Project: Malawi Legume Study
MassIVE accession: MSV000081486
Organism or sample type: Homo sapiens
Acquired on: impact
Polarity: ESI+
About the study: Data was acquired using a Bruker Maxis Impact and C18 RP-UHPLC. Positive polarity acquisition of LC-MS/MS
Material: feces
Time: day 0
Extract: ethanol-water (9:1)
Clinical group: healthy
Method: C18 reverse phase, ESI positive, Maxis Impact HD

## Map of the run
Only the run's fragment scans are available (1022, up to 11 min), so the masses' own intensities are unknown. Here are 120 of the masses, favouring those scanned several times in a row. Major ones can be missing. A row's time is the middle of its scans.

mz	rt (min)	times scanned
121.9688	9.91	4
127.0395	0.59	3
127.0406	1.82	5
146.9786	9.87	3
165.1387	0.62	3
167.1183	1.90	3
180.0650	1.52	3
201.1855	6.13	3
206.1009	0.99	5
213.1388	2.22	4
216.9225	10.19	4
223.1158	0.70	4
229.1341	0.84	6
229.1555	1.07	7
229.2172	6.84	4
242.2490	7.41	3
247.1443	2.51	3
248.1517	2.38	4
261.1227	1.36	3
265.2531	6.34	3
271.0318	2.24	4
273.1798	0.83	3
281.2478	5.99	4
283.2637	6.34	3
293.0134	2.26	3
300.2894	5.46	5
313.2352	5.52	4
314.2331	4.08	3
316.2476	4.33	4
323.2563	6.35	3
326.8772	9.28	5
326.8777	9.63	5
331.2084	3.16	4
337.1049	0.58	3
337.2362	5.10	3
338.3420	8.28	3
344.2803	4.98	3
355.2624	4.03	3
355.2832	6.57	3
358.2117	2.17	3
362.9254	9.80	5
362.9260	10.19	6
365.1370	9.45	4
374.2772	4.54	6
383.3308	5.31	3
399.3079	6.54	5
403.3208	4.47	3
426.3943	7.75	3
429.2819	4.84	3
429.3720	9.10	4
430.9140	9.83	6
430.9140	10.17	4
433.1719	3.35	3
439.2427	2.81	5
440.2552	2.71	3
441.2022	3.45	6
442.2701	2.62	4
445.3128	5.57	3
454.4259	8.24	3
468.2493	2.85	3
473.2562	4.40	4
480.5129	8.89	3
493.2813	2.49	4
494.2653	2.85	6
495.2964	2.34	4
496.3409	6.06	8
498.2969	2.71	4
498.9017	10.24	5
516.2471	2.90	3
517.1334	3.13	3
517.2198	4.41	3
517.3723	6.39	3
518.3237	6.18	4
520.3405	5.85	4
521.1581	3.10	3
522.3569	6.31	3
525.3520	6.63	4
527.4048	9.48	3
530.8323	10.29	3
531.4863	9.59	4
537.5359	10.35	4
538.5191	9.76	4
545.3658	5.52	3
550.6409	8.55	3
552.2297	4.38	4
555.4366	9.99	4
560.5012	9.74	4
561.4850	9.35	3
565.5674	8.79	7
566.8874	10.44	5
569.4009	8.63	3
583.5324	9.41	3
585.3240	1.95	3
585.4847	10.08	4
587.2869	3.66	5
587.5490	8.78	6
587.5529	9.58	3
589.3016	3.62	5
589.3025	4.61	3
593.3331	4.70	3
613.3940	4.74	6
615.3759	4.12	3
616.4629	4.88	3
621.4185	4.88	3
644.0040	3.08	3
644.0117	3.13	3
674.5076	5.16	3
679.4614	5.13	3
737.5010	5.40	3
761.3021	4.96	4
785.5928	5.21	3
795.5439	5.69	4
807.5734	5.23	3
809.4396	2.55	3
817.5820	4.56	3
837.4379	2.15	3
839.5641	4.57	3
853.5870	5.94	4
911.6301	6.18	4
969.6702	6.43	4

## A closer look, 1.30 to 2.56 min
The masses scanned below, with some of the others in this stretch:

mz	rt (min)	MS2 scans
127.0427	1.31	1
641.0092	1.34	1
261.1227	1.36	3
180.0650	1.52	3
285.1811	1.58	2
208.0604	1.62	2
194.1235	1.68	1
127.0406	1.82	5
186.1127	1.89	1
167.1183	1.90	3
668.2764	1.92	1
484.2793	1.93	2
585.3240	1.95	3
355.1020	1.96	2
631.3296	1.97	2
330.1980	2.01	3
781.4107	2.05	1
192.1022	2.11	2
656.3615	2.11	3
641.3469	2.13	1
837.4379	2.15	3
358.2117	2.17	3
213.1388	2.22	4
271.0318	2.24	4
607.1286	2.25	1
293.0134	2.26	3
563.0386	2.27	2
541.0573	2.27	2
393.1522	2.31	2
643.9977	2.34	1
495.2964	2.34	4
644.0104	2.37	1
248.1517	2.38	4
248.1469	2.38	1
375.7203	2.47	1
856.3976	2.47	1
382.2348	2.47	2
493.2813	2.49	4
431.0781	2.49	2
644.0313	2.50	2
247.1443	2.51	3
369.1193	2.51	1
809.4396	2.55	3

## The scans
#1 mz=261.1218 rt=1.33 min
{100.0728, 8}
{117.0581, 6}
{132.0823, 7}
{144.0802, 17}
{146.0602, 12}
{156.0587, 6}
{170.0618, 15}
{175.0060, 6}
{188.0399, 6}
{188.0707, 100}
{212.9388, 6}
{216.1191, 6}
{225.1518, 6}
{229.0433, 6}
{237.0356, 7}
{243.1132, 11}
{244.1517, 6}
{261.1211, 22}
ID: C14H17N2O3+; most likely C14H16N2O3 as [M+H]+. No structure assigned. A better scan would help confirm this.
Assigned peaks:
- 261.1211 = C14H17N2O3+ (precursor)
- 243.1132 = C14H15N2O2+ (loss of H2O)
- 188.0707 = C11H10NO2+ (loss of C3H7NO)
- 146.0602 = C9H8NO+ (loss of C5H9NO2)
- 144.0802 = C10H10N+ (loss of C4H7NO3)
Chance of each structure for C14H16N2O3 [M+H]+:
- 3-(1H-indol-3-yl)-2-(2-oxopropylamino)propanoic acid, CC(=O)CNC(Cc1c[nH]c2ccccc12)C(=O)O (0.34)
- not listed (0.66)

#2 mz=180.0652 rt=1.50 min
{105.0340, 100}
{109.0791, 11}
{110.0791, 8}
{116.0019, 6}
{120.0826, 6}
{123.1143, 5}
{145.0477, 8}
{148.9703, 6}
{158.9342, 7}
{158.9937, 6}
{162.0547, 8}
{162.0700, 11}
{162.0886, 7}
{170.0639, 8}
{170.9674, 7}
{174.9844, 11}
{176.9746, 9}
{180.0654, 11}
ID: Ion formula C9H10NO3+; adduct and structure open.
Assigned peaks:
- 180.0654 = C9H10NO3+ (precursor)
- 162.0547 = C9H8NO2+ (loss of H2O)
- 105.0340 = C7H5O+ (loss of C2H5NO2)

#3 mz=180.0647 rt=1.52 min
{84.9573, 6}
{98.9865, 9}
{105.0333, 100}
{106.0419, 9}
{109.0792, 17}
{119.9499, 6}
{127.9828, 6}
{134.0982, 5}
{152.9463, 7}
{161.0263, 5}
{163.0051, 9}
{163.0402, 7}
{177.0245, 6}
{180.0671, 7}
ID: Ion formula C9H10NO3+; adduct and structure open. A better scan would help confirm this.
Assigned peaks:
- 180.0671 = C9H10NO3+ (precursor)
- 163.0402 = C9H7O3+ (loss of NH3)
- 105.0333 = C7H5O+ (loss of C2H5NO2)

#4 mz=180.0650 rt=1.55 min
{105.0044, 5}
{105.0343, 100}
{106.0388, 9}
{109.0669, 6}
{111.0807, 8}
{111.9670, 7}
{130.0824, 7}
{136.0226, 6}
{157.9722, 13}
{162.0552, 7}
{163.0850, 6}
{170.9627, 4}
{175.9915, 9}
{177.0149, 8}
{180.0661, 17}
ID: Ion formula C9H10NO3+; adduct and structure open. A better scan would help confirm this.
Assigned peaks:
- 180.0661 = C9H10NO3+ (precursor)
- 162.0552 = C9H8NO2+ (loss of H2O)
- 105.0343 = C7H5O+ (loss of C2H5NO2)

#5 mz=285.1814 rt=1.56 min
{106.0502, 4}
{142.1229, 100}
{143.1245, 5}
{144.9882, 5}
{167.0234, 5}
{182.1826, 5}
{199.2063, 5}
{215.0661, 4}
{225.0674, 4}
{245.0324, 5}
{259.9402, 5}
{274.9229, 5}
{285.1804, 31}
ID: Tentative composition C14H25N2O4+.
Assigned peaks:
- 285.1804 = C14H25N2O4+ (precursor)
- 142.1229 = C8H16NO+ (loss of C6H9NO3)
- 106.0502 = C3H8NO3+ (loss of C11H17NO)

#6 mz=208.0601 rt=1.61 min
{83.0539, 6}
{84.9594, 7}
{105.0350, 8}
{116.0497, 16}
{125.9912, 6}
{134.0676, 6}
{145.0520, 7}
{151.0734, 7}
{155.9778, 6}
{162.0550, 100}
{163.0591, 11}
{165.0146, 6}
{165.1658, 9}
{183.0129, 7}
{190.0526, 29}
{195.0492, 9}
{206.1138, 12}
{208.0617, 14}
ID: C10H10NO4+; most likely C10H9NO4 as [M+H]+. No structure assigned.
Assigned peaks:
- 208.0617 = C10H10NO4+ (precursor)
- 162.0550 = C9H8NO2+ (loss of CH2O2)
- 116.0497 = C8H6N+ (loss of C2H4O4)
Chance of each structure for C10H9NO4 [M+H]+:
- JS-1, O=C(O)C1Cc2cc(O)c(O)cc2C=N1 (0.14)
- 6,8-dihydroxy-3,4-dihydroisoquinoline-3-carboxylic acid, O=C(O)C1Cc2cc(O)cc(O)c2C=N1 (0.04)
- not listed (0.82)

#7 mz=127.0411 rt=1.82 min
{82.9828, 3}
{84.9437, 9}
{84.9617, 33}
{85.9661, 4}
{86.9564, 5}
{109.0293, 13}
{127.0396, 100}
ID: Mass differences fit H2O to 109.0293. By mass alone: 109.0293 C6H5O2+.

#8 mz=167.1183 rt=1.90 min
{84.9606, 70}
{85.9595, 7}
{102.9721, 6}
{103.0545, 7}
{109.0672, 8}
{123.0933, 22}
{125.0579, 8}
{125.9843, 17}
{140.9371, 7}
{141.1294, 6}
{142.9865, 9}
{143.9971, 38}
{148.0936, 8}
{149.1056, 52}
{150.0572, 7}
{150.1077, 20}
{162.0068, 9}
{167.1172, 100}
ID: Tentative composition C9H15N2O+. Another ion of the same compound would help confirm this.

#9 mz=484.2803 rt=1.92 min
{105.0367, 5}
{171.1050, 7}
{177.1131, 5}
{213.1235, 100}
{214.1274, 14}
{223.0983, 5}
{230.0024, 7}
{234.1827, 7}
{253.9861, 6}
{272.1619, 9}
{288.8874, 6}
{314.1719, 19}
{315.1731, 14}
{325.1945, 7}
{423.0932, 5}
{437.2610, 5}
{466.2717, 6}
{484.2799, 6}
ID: Tentative composition C22H38N5O7+. A better scan would help confirm this.
Assigned peaks:
- 484.2799 = C22H38N5O7+ (precursor)
- 314.1719 = C14H24N3O5+ (loss of C8H14N2O2)
- 213.1235 = C10H17N2O3+

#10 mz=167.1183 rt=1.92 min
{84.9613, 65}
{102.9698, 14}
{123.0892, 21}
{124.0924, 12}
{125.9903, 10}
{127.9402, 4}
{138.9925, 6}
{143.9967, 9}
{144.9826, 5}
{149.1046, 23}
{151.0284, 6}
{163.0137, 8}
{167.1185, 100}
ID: Tentative composition C9H15N2O+. Another ion of the same compound would help confirm this.

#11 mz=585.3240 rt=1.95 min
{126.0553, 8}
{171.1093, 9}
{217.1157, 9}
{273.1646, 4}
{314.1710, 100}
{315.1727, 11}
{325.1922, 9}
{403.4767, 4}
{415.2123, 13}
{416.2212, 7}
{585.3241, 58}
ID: C26H45N6O9+; most likely C26H44N6O9 as [M+H]+. No structure assigned. A better scan would help confirm this.
Assigned peaks:
- 585.3241 = C26H45N6O9+ (precursor)
- 314.1710 = C14H24N3O5+
- 273.1646 = C21H21+
- 126.0553 = C6H8NO2+
Chance of each structure for C26H44N6O9 [M+H]+:
- CC(N)C(=O)NC(C(=O)NC(C(=O)N1CCCC1C(=O)N1CCCC1C(=O)NC(C(=O)O)C(C)O)C(C)O)C(C)C (in silico) (0.14)
- not listed (0.86)

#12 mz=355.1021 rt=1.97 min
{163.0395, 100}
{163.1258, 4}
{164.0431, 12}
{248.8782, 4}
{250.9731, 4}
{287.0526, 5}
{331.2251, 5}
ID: C16H19O9+; most likely C16H18O9 as [M+H]+. No structure assigned.
Assigned peaks:
- 163.0395 = C9H7O3+ (loss of C7H12O6)

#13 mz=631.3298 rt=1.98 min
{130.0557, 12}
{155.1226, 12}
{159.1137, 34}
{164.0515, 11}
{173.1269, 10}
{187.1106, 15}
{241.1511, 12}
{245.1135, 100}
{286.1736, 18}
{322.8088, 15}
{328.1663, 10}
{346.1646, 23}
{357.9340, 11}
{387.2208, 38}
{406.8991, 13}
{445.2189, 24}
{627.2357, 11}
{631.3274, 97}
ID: C27H47N6O11+; most likely C27H46N6O11 as [M+H]+. No structure assigned. A better scan would help confirm this.
Assigned peaks:
- 631.3274 = C27H47N6O11+ (precursor)
- 328.1663 = C18H22N3O3+
- 286.1736 = C8H24N5O6+
- 241.1511 = C7H21N4O5+
- 159.1137 = C7H15N2O2+

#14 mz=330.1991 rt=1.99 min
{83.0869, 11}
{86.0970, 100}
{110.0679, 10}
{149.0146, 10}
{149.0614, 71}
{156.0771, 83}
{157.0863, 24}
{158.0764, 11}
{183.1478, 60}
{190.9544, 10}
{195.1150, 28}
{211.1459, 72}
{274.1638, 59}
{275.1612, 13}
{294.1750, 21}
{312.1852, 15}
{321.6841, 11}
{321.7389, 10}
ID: By mass alone: 86.0970 C5H12N+. Commonly read as 86.0970 (leucine or isoleucine immonium), though other structures fit.

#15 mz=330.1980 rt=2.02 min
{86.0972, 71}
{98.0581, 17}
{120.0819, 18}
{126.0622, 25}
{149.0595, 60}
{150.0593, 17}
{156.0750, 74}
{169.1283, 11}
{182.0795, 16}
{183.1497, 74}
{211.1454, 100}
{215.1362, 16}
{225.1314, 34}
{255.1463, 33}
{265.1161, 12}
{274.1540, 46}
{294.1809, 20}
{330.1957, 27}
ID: By mass alone: 120.0819 C8H10N+, 86.0972 C5H12N+. Commonly read as 120.0819 (phenylalanine immonium), 86.0972 (leucine or isoleucine immonium), though other structures fit.

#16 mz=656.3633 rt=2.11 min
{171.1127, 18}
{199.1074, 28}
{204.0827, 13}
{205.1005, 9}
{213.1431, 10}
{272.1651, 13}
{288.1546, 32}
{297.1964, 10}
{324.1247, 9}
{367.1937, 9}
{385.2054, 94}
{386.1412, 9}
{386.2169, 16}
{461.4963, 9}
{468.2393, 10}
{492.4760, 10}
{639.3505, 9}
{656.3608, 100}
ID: C29H50N7O10+; most likely C29H49N7O10 as [M+H]+. No structure assigned. A better scan would help confirm this.
Assigned peaks:
- 656.3608 = C29H50N7O10+ (precursor)
- 386.1412 = C13H20N7O7+
- 297.1964 = C19H25N2O+
- 272.1651 = C17H22NO2+
- 205.1005 = C16H13+
- 199.1074 = C9H15N2O3+
- 171.1127 = C8H15N2O2+
Chance of each structure for C29H49N7O10 [M+H]+:
- CC(N)C(=O)NC(C(=O)NC(C(=O)N1CCCC1C(=O)N1CCCC1C(=O)NC(C(=O)NC(C)C(=O)O)C(C)O)C(C)O)C(C)C (in silico) (0.12)
- not listed (0.88)

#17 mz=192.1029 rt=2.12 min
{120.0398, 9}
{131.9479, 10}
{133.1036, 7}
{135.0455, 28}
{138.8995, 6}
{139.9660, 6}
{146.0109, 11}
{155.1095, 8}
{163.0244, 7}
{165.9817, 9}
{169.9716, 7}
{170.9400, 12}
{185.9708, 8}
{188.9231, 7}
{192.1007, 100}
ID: Tentative composition C11H14NO2+. A better scan would help confirm this.

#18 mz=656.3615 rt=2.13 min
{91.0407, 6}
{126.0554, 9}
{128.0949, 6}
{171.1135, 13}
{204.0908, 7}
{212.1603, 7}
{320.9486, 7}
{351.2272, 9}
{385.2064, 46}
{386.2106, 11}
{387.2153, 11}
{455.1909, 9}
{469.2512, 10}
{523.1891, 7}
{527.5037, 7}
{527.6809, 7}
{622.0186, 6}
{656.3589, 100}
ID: C29H50N7O10+; most likely C29H49N7O10 as [M+H]+. No structure assigned. A better scan would help confirm this.
Assigned peaks:
- 656.3589 = C29H50N7O10+ (precursor)
- 212.1603 = C8H18N7+
- 171.1135 = C8H15N2O2+
- 126.0554 = C6H8NO2+
Chance of each structure for C29H49N7O10 [M+H]+:
- CC(N)C(=O)NC(C(=O)NC(C(=O)N1CCCC1C(=O)N1CCCC1C(=O)NC(C(=O)NC(C)C(=O)O)C(C)O)C(C)O)C(C)C (in silico) (0.12)
- not listed (0.88)

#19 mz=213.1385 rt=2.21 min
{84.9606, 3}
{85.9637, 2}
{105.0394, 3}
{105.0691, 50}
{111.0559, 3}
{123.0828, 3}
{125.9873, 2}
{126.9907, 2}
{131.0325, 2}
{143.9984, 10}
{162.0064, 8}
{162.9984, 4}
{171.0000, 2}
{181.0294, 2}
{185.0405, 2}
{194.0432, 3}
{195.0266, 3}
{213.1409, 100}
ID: Ranked ion formulas (unconfirmed): C14H17N2+ 0.26.

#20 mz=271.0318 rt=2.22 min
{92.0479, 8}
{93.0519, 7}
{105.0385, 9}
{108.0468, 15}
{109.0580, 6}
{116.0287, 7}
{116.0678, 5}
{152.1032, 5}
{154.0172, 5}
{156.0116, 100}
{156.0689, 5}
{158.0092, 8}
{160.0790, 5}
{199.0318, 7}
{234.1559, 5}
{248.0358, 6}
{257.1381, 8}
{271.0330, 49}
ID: Likely sulfamethizole, Cc1nnc(NS(=O)(=O)c2ccc(N)cc2)s1 (C9H10N4O2S2, [M+H]+). Likely class: Benzene and substituted derivatives.
Assigned peaks:
- 271.0330 = C9H11N4O2S2+ (precursor)
- 158.0092 = C6H8NS2+ (loss of C3H3N3O2)
- 156.0116 = C6H6NO2S+ (*S(=O)(=O)c1ccc(N)cc1)
- 116.0287 = C3H6N3S+ (loss of C6H5NO2S)
Chance of each structure for C9H10N4O2S2 [M+H]+:
- sulfamethizole, Cc1nnc(NS(=O)(=O)c2ccc(N)cc2)s1 (0.77)
- not listed (0.23)

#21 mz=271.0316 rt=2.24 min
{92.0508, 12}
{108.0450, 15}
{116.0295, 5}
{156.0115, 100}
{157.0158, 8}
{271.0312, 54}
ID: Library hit: sulfamethizole; C9H10N4O2S2; [M+H]+; Cc1nnc(NS(=O)(=O)c2ccc(N)cc2)s1.
Assigned peaks:
- 271.0312 = C9H11N4O2S2+ (precursor)
- 156.0115 = C6H6NO2S+ (*S(=O)(=O)c1ccc(N)cc1)
- 108.0450 = C6H6NO+ (loss of C3H5N3OS2)
- 92.0508 = C6H6N+ (*c1ccc(N)cc1)

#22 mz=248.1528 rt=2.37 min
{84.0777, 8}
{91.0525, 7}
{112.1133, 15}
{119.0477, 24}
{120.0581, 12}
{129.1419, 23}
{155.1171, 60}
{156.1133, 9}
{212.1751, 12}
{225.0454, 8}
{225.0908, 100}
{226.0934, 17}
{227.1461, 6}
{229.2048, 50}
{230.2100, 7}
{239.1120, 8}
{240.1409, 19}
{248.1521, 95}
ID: Mass differences fit HCl to 212.1751. By mass alone: 112.1133 C7H14N+.

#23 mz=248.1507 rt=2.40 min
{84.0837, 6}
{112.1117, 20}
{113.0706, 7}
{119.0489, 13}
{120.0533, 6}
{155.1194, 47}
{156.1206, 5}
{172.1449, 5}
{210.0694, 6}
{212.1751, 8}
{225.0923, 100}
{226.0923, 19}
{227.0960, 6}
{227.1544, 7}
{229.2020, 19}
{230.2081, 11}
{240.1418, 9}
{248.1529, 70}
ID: By mass alone: 113.0706 C5H9N2O+, 112.1117 C7H14N+.

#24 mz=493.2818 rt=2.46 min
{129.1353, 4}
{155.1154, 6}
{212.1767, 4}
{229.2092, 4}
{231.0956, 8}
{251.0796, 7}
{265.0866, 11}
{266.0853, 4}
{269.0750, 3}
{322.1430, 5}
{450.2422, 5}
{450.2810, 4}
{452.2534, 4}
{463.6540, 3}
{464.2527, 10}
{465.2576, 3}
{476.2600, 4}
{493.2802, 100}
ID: Ion formula C28H37N4O4+; adduct and structure open. A better scan would help confirm this.

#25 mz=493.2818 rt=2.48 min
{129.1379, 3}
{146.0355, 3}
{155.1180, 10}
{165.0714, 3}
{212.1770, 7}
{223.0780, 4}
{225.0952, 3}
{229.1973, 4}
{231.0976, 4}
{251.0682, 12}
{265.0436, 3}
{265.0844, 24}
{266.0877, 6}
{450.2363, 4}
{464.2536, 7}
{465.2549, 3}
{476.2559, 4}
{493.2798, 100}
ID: [M+H]+ of C28H36N4O4; a weak lead is O=C1C2c3cc(ccc3OC2c2ccc(O)cc2)C2CC(O)=NCCCN1CCCCNCCCN2 or something close to it. A better scan would help confirm this.
Assigned peaks:
- 493.2798 = C28H37N4O4+ (precursor)
- 476.2559 = C28H34N3O4+ (loss of NH3)
- 464.2536 = C27H34N3O4+ (loss of CH3N)
- 450.2363 = C26H32N3O4+ (loss of C2H5N)
- 155.1180 = C8H15N2O+
- 146.0355 = C7H4N3O+
- 129.1379 = C7H17N2+
Chance of each structure for C28H36N4O4 [M+H]+:
- O=C1C2c3cc(ccc3OC2c2ccc(O)cc2)C2CC(O)=NCCCN1CCCCNCCCN2 (0.34)
- O=C1CC2NCCCNCCCCN(CCCN1)C(=O)C1c3c(cccc32)OC1c1ccc(O)cc1 (0.10)
- O=C1CC2NCCCNCCCCN(CCCN1)C(=O)C=Cc1ccc(O)c(c1)Oc1ccc2cc1 (0.05)
- not listed (0.51)

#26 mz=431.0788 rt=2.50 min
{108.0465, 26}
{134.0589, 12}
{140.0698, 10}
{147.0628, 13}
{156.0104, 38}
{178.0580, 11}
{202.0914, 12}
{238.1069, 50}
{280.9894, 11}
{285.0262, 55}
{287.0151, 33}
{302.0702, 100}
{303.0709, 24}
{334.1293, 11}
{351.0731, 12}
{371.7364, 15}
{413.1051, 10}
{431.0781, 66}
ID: C16H20ClN4O6S+; most likely C16H19ClN4O6S as [M+H]+. No structure assigned. A better scan would help confirm this.
Assigned peaks:
- 431.0781 = C16H20ClN4O6S+ (precursor)
- 351.0731 = C16H16ClN2O5+ (loss of H4N2OS)
- 238.1069 = C12H16NO4+ (loss of C4H4ClN3O2S)
- 140.0698 = C7H10NO2+

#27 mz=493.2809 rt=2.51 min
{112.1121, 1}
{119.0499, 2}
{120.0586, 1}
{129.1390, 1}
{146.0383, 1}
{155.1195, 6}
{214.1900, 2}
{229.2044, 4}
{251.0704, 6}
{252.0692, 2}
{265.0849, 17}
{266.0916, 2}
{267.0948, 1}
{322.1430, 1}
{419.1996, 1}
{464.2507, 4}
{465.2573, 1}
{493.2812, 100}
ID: C28H37N4O4+; most likely C28H36N4O4 as [M+H]+. No structure assigned.
Assigned peaks:
- 493.2812 = C28H37N4O4+ (precursor)
- 419.1996 = C25H27N2O4+ (loss of C3H10N2)
- 322.1430 = C20H20NO3+ (loss of C8H17N3O)
- 266.0916 = C15H12N3O2+
- 265.0849 = C17H13O3+
- 251.0704 = C16H11O3+
- 214.1900 = C11H24N3O+
- 129.1390 = C7H17N2+
- 119.0499 = C8H7O+
- 112.1121 = C7H14N+
Chance of each structure for C28H36N4O4 [M+H]+:
- O=C1C2c3cc(ccc3OC2c2ccc(O)cc2)C2CC(O)=NCCCN1CCCCNCCCN2 (0.27)
- O=C1CC2NCCCNCCCCN(CCCN1)C(=O)C=Cc1ccc(O)c(c1)Oc1ccc2cc1 (0.15)
- O=C1CC2NCCCNCCCCN(CCCN1)C(=O)C1c3c(cccc32)OC1c1ccc(O)cc1 (0.14)
- not listed (0.44)

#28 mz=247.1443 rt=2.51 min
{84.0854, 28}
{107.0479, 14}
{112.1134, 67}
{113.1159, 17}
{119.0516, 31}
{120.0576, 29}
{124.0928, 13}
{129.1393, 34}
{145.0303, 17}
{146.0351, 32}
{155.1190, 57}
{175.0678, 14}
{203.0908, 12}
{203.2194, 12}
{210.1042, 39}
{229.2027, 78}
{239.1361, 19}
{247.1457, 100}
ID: Tentative composition C14H19N2O2+. A better scan would help confirm this. Some main peaks are unassigned, so the spectrum may be mixed.

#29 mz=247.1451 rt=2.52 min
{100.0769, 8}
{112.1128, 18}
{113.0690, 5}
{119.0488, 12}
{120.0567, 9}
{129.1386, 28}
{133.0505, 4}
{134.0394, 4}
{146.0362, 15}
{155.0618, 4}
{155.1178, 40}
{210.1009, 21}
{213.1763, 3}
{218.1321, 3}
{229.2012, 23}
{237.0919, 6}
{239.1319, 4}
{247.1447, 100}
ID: Tentative composition C14H19N2O2+. A better scan would help confirm this.
Assigned peaks:
- 247.1447 = C14H19N2O2+ (precursor)
- 155.1178 = C8H15N2O+ (loss of C6H4O)
- 119.0488 = C8H7O+ (loss of C6H12N2O)
- 112.1128 = C7H14N+ (loss of C7H5NO2)
- 100.0769 = C5H10NO+ (loss of C9H9NO)

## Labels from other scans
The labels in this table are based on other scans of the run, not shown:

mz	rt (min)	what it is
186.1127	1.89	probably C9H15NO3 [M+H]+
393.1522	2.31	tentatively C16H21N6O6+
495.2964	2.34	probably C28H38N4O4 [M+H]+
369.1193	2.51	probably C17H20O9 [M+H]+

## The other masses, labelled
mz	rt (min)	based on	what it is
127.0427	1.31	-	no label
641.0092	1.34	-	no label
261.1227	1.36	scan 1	probably C14H16N2O3 [M+H]+
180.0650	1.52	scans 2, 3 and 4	C9H10NO3+
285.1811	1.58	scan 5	tentatively C14H25N2O4+
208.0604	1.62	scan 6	probably C10H9NO4 [M+H]+
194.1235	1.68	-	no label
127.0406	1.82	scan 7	no label
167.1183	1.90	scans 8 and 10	tentatively C9H15N2O+
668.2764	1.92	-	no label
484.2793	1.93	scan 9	tentatively C22H38N5O7+
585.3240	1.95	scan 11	probably C26H44N6O9 [M+H]+
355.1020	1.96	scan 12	probably C16H18O9 [M+H]+
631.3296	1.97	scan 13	probably C27H46N6O11 [M+H]+
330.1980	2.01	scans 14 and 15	no label
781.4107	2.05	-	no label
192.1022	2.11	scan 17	tentatively C11H14NO2+
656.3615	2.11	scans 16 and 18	probably C29H49N7O10 [M+H]+
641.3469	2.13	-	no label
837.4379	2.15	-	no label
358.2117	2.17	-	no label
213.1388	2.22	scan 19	no label
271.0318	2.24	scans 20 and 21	likely sulfamethizole, C9H10N4O2S2 [M+H]+, often an added standard
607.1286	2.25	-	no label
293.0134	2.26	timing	probably [M+Na]+ of the molecule that gives 271.0318 (likely sulfamethizole), often an added standard
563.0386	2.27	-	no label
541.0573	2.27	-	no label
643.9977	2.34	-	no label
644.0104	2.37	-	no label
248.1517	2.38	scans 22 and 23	no label
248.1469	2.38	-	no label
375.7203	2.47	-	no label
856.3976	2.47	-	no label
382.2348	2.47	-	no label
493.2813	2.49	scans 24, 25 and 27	tentatively O=C1C2c3cc(ccc3OC2c2ccc(O)cc2)C2CC(O)=NCCCN1CCCCNCCCN2 or an isomer, C28H36N4O4 [M+H]+
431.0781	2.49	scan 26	probably C16H19ClN4O6S [M+H]+
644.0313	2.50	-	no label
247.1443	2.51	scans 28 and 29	tentatively C14H19N2O2+ (the spectrum may be mixed)
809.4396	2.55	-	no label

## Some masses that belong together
- At 2.24 min, 2 masses probably come from one molecule, likely sulfamethizole (C9H10N4O2S2), often an added standard: 271.0318 [M+H]+ and 293.0134 [M+Na]+.